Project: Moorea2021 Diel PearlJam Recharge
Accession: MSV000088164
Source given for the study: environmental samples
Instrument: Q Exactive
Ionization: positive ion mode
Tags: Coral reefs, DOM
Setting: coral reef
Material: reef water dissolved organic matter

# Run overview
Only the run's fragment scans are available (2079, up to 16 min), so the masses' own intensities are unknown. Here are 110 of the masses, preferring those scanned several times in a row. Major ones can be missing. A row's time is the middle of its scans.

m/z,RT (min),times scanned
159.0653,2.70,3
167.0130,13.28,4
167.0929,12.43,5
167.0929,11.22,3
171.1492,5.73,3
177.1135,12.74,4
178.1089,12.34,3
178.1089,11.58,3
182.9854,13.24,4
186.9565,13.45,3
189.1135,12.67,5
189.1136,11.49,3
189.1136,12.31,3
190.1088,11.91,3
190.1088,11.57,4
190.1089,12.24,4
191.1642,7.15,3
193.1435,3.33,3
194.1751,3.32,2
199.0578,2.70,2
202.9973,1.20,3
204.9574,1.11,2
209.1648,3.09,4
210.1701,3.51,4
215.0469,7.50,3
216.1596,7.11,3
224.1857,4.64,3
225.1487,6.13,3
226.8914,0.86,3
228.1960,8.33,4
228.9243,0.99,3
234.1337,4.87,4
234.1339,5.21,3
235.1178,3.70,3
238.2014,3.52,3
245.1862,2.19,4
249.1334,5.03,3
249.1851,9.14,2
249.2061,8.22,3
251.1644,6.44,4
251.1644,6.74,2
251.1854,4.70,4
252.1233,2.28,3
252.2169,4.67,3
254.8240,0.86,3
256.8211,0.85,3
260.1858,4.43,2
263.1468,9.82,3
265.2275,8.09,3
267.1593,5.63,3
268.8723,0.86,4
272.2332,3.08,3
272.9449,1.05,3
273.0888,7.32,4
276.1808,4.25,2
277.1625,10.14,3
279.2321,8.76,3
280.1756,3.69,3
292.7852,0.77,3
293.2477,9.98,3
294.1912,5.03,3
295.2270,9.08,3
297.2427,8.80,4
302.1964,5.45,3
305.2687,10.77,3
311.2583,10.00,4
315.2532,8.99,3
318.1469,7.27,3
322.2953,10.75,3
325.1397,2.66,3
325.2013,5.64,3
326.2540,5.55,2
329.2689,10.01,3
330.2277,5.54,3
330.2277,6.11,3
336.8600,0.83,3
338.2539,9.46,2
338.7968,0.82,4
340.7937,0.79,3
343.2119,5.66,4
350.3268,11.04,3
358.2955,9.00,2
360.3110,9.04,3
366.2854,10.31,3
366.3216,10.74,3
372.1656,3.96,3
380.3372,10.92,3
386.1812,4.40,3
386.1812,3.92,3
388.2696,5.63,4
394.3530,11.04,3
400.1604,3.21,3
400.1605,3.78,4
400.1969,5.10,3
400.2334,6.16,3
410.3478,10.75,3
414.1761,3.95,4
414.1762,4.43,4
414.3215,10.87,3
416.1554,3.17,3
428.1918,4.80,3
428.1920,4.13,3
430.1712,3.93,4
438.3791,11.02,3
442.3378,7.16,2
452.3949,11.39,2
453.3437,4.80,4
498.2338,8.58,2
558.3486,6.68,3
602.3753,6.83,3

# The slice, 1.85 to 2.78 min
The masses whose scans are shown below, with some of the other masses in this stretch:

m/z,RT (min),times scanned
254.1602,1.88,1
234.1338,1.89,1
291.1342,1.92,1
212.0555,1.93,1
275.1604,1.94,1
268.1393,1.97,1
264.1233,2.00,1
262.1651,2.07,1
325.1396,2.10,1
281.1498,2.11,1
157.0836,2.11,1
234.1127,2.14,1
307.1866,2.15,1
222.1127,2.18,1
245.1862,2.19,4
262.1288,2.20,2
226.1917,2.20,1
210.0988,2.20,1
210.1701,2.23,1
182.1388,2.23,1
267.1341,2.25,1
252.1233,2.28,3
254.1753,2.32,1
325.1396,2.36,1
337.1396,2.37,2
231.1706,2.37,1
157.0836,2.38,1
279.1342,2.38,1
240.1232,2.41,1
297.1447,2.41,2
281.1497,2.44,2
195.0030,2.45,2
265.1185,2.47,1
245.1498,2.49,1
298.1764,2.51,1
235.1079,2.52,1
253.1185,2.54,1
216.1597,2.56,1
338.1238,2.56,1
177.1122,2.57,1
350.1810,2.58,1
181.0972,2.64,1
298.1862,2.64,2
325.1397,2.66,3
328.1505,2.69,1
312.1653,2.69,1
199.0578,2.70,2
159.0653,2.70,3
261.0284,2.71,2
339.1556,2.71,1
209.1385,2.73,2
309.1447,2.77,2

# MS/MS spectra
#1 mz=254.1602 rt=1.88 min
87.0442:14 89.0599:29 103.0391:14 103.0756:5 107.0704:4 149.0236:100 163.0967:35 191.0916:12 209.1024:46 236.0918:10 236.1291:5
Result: Tentative composition C10H24NO6+.
Peak formulas, by exact mass:
209.1024: C8H17O6+ (loss of C2H7N)
191.0916: C8H15O5+
163.0967: C7H15O4+ (loss of C3H9NO2)
107.0704: C4H11O3+
103.0756: C5H11O2+
103.0391: C4H7O3+
89.0599: C4H9O2+
87.0442: C4H7O2+

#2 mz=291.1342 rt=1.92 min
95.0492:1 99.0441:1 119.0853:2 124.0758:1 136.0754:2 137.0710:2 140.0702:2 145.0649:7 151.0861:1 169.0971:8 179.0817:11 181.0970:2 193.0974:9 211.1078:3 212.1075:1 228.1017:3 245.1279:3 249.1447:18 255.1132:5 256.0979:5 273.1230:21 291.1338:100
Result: Likely formula C15H18N2O4 ([M+H]+, ion C15H19N2O4+).
Peak formulas, by exact mass:
291.1338: C15H19N2O4+ precursor
273.1230: C15H17N2O3+ (loss of H2O)
256.0979: C15H14NO3+ (loss of H2O + NH3)
255.1132: C15H15N2O2+ (loss of 2 H2O)
245.1279: C14H17N2O2+ (loss of CH2O2)
228.1017: C14H14NO2+ (loss of CH5NO2)
212.1075: C14H14NO+ (loss of CH5NO3)
211.1078: C10H15N2O3+ (loss of C5H4O)
193.0974: C10H13N2O2+ (loss of C5H6O2)
181.0970: C9H13N2O2+
179.0817: C9H11N2O2+
169.0971: C8H13N2O2+
151.0861: C8H11N2O+
145.0649: C10H9O+
140.0702: C7H10NO2+
137.0710: C7H9N2O+
136.0754: C8H10NO+
124.0758: C7H10NO+
119.0853: C9H11+
99.0441: C5H7O2+
95.0492: C6H7O+

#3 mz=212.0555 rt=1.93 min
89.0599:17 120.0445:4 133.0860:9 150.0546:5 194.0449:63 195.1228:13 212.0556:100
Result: Likely formula C9H9NO5 ([M+H]+, ion C9H10NO5+).
Peak formulas, by exact mass:
212.0556: C9H10NO5+ precursor
194.0449: C9H8NO4+ (loss of H2O)
150.0546: C8H8NO2+ (loss of CH2O3)
120.0445: C7H6NO+ (loss of C2H4O4)

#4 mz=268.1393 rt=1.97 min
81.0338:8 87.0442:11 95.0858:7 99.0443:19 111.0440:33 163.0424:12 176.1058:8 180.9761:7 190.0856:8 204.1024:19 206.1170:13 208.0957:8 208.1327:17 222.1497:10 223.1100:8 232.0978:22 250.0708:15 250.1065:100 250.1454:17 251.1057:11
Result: Tentative composition C10H22NO7+. The call may need more than this one scan.

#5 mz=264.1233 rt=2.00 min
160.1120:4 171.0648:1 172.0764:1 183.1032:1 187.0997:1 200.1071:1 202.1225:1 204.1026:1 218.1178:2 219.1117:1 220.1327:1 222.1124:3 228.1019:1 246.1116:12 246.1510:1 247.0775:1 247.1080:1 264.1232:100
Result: Likely formula C14H17NO4 ([M+H]+, ion C14H18NO4+).

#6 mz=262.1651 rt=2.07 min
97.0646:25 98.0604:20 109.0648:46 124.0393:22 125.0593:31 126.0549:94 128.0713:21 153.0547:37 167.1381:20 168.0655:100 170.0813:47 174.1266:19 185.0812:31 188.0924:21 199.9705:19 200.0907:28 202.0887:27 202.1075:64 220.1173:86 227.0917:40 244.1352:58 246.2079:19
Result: Tentative composition C12H24NO5+. The call may need more than this one scan.
Peak formulas, by exact mass:
220.1173: C9H18NO5+ (loss of C3H6)
202.1075: C9H16NO4+ (loss of C3H8O)
188.0924: C8H14NO4+ (loss of C4H10O)
185.0812: C9H13O4+
125.0593: C7H9O2+
109.0648: C7H9O+
97.0646: C6H9O+

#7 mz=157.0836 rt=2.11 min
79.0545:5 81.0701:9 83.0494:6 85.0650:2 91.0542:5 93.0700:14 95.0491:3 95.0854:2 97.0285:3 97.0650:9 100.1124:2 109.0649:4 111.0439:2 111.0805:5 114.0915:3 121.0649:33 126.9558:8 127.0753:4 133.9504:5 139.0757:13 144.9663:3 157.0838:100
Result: Fragments with one fitting formula: 111.0439 C6H7O2+, 97.0285 C5H5O2+, 85.0650 C5H9O+, 83.0494 C5H7O+.

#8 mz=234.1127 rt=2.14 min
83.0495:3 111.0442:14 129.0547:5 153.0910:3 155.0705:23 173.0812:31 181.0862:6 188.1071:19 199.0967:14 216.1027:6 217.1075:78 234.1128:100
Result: Tentative composition C13H16NO3+. A better scan would help confirm this.

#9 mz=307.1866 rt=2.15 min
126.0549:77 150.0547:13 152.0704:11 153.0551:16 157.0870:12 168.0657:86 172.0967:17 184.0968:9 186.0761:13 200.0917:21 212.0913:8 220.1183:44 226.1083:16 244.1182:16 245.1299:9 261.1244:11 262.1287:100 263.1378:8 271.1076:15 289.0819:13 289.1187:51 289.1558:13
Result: Precursor loses C2H7N to 262.1287. Fragments with one fitting formula: 172.0967 C8H14NO3+.

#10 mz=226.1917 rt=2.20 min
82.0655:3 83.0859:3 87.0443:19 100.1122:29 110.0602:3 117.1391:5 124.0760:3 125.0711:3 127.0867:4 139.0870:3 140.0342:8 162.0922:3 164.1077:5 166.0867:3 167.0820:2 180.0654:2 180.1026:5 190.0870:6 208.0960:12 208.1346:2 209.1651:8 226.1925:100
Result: Likely formula C12H23N3O ([M+H]+, ion C12H24N3O+).
Peak formulas, by exact mass:
226.1925: C12H24N3O+ precursor
209.1651: C12H21N2O+ (loss of NH3)
139.0870: C7H11N2O+ (loss of C5H13N)
127.0867: C6H11N2O+ (loss of C6H13N)
125.0711: C6H9N2O+
124.0760: C7H10NO+
117.1391: C6H17N2+
110.0602: C6H8NO+
100.1122: C6H14N+
83.0859: C6H11+
82.0655: C5H8N+

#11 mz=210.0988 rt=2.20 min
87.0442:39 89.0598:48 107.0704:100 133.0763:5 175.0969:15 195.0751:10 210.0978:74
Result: Tentative composition C8H12N5O2+. A better scan would help confirm this.

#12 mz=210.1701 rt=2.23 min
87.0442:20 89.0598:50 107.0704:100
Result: Tentative composition C9H24NO4+.
Peak formulas, by exact mass:
107.0704: C4H11O3+
89.0598: C4H9O2+
87.0442: C4H7O2+

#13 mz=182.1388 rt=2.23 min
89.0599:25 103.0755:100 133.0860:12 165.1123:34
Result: [M+NH4]+ of C7H16O4, probably Triethylene glycol monomethyl ether, COCCOCCOCCO.
Peak formulas, by exact mass:
165.1123: C7H17O4+ (loss of NH3)
133.0860: C6H13O3+
103.0755: C5H11O2+ (*CCOCCOC)
89.0599: C4H9O2+
Chance of each structure for C7H16O4 [M+NH4]+:
Triethylene glycol monomethyl ether, COCCOCCOCCO (0.80)
none of these (0.20)

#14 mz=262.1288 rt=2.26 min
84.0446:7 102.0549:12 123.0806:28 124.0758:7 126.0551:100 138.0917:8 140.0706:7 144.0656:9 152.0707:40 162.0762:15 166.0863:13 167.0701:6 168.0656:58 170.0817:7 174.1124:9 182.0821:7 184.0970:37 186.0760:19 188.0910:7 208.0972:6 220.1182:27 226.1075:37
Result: Likely formula C11H19NO6 ([M+H]+, ion C11H20NO6+).
Peak formulas, by exact mass:
226.1075: C11H16NO4+ (loss of 2 H2O)
220.1182: C9H18NO5+ (loss of C2H2O)
208.0972: C11H14NO3+ (loss of 3 H2O)
188.0910: C8H14NO4+ (loss of C3H6O2)
186.0760: C8H12NO4+ (loss of C3H8O2)
184.0970: C9H14NO3+ (loss of C2H6O3)
182.0821: C9H12NO3+
174.1124: C8H16NO3+ (loss of C3H4O3)
170.0817: C8H12NO3+ (loss of C3H8O3)
168.0656: C8H10NO3+
167.0701: C9H11O3+
166.0863: C9H12NO2+
162.0762: C6H12NO4+
152.0707: C8H10NO2+
144.0656: C6H10NO3+
140.0706: C7H10NO2+
138.0917: C8H12NO+
126.0551: C6H8NO2+
124.0758: C7H10NO+
123.0806: C8H11O+
102.0549: C4H8NO2+
84.0446: C4H6NO+

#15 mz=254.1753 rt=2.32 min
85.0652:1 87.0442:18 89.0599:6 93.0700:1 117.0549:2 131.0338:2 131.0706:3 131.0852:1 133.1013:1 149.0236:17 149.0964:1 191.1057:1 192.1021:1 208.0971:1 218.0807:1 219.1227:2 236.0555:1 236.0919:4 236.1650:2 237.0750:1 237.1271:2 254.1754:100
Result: Tentative composition C14H24NO3+.
Peak formulas, by exact mass:
254.1754: C14H24NO3+ precursor
236.1650: C14H22NO2+ (loss of H2O)
192.1021: C11H14NO2+
149.0964: C10H13O+
133.1013: C10H13+
131.0852: C10H11+
131.0706: C6H11O3+
117.0549: C5H9O3+
93.0700: C7H9+
87.0442: C4H7O2+
85.0652: C5H9O+

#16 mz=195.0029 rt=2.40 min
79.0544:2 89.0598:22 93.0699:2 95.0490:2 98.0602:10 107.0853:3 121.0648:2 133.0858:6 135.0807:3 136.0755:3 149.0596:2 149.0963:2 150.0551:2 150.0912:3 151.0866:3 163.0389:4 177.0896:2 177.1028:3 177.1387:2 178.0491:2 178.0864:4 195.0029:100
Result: Not annotated.

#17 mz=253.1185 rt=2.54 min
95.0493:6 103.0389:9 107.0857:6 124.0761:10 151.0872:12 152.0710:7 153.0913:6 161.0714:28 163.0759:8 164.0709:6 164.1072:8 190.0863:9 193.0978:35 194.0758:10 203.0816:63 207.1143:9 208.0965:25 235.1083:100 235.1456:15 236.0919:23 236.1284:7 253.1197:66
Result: Likely formula C12H16N2O4 ([M+H]+, ion C12H17N2O4+).
Peak formulas, by exact mass:
253.1197: C12H17N2O4+ precursor
236.0919: C12H14NO4+ (loss of NH3)
235.1083: C12H15N2O3+ (loss of H2O)
208.0965: C11H14NO3+ (loss of CH3NO)
203.0816: C11H11N2O2+
193.0978: C10H13N2O2+ (loss of C2H4O2)
190.0863: C11H12NO2+ (loss of CH5NO2)
164.1072: C10H14NO+ (loss of C2H3NO3)
164.0709: C9H10NO2+ (loss of C3H7NO2)
161.0714: C9H9N2O+ (loss of C3H8O3)
153.0913: C9H13O2+
152.0710: C8H10NO2+
151.0872: C8H11N2O+
124.0761: C7H10NO+
107.0857: C8H11+
103.0389: C4H7O3+
95.0493: C6H7O+

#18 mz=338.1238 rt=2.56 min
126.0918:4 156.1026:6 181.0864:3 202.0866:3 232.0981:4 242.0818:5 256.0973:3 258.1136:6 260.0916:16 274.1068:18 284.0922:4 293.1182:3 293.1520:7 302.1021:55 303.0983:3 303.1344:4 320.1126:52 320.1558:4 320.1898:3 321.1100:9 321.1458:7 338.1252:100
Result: Likely formula C16H19NO7 ([M+H]+, ion C16H20NO7+).
Peak formulas, by exact mass:
338.1252: C16H20NO7+ precursor
320.1126: C16H18NO6+ (loss of H2O)
302.1021: C16H16NO5+ (loss of 2 H2O)
284.0922: C16H14NO4+ (loss of 3 H2O)
274.1068: C15H16NO4+ (loss of CH2O2 + H2O)
260.0916: C14H14NO4+ (loss of C2H6O3)
258.1136: C15H16NO3+ (loss of CH4O4)
256.0973: C15H14NO3+
242.0818: C14H12NO3+
232.0981: C13H14NO3+
202.0866: C12H12NO2+
181.0864: C10H13O3+
156.1026: C8H14NO2+
126.0918: C7H12NO+

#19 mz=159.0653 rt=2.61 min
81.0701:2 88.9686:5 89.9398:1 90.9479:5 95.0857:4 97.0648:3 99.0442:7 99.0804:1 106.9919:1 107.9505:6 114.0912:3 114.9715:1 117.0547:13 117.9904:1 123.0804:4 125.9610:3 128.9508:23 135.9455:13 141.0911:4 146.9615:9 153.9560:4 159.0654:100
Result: Likely inorganic or metal-containing ion.

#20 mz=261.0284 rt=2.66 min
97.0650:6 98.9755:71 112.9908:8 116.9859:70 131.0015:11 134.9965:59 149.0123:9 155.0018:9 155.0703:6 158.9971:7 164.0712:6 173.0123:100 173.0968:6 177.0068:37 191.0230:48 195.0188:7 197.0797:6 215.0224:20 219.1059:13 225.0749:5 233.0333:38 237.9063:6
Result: Likely calcium adduct ion: CaC8H13O7+.

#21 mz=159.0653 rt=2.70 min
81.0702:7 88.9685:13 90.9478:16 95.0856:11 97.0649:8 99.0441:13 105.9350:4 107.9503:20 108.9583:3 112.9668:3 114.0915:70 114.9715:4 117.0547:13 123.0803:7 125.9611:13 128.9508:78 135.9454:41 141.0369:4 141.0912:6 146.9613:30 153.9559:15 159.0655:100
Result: The ion is C7H11O4+. A better scan would help confirm this. Much of the strong signal is not assigned to this ion.

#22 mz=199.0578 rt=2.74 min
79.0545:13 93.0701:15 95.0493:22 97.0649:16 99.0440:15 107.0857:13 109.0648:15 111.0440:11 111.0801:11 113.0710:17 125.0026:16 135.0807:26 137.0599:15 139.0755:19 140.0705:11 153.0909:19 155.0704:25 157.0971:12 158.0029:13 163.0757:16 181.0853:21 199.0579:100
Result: The ion is C7H12NaO5+. Another ion of the same compound would help confirm this.

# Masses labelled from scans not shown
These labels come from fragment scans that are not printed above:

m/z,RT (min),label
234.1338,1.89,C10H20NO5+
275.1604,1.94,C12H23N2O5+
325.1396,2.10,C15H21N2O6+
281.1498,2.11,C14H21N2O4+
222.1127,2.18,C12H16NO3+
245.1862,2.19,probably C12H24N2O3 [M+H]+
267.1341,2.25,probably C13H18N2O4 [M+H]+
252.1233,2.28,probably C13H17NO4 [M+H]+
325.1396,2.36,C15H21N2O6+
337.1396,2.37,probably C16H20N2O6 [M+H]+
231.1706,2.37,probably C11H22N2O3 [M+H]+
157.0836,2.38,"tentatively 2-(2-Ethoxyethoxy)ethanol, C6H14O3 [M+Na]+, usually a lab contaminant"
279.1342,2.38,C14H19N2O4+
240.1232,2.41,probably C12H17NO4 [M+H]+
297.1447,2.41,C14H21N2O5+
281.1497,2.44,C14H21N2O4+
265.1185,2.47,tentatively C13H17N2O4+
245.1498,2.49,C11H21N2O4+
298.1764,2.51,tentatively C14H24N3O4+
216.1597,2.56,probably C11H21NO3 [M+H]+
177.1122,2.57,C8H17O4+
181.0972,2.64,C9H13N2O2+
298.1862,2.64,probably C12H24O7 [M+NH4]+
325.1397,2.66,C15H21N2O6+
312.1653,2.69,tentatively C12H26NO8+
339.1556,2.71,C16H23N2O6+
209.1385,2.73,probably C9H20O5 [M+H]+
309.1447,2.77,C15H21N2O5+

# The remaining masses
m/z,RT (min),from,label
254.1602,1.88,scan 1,tentatively C10H24NO6+
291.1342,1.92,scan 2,probably C15H18N2O4 [M+H]+
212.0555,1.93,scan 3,probably C9H9NO5 [M+H]+
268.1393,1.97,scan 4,tentatively C10H22NO7+
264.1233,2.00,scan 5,probably C14H17NO4 [M+H]+
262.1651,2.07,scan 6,tentatively C12H24NO5+
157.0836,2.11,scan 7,unknown
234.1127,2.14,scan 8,tentatively C13H16NO3+
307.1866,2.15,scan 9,unknown
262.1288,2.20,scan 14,probably C11H19NO6 [M+H]+
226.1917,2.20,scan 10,probably C12H23N3O [M+H]+
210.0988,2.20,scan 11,tentatively C8H12N5O2+
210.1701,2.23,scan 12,tentatively C9H24NO4+
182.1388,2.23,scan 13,"likely Triethylene glycol monomethyl ether, C7H16O4 [M+NH4]+, usually a lab contaminant"
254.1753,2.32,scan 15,tentatively C14H24NO3+
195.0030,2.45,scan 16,unknown
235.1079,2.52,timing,probably [M+H-H2O]+ of the molecule that gives 253.1185 (C12H16N2O4)
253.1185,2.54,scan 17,probably C12H16N2O4 [M+H]+
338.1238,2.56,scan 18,probably C16H19NO7 [M+H]+
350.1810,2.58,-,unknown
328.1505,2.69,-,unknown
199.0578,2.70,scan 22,probably C7H12NaO5+
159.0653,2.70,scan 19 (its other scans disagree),probably an inorganic or metal-containing ion
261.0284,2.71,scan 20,probably a calcium adduct ion

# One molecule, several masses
- At 2.54 min, 2 masses probably come from one molecule, C12H16N2O4: 253.1185 [M+H]+ and 235.1079 [M+H-H2O]+.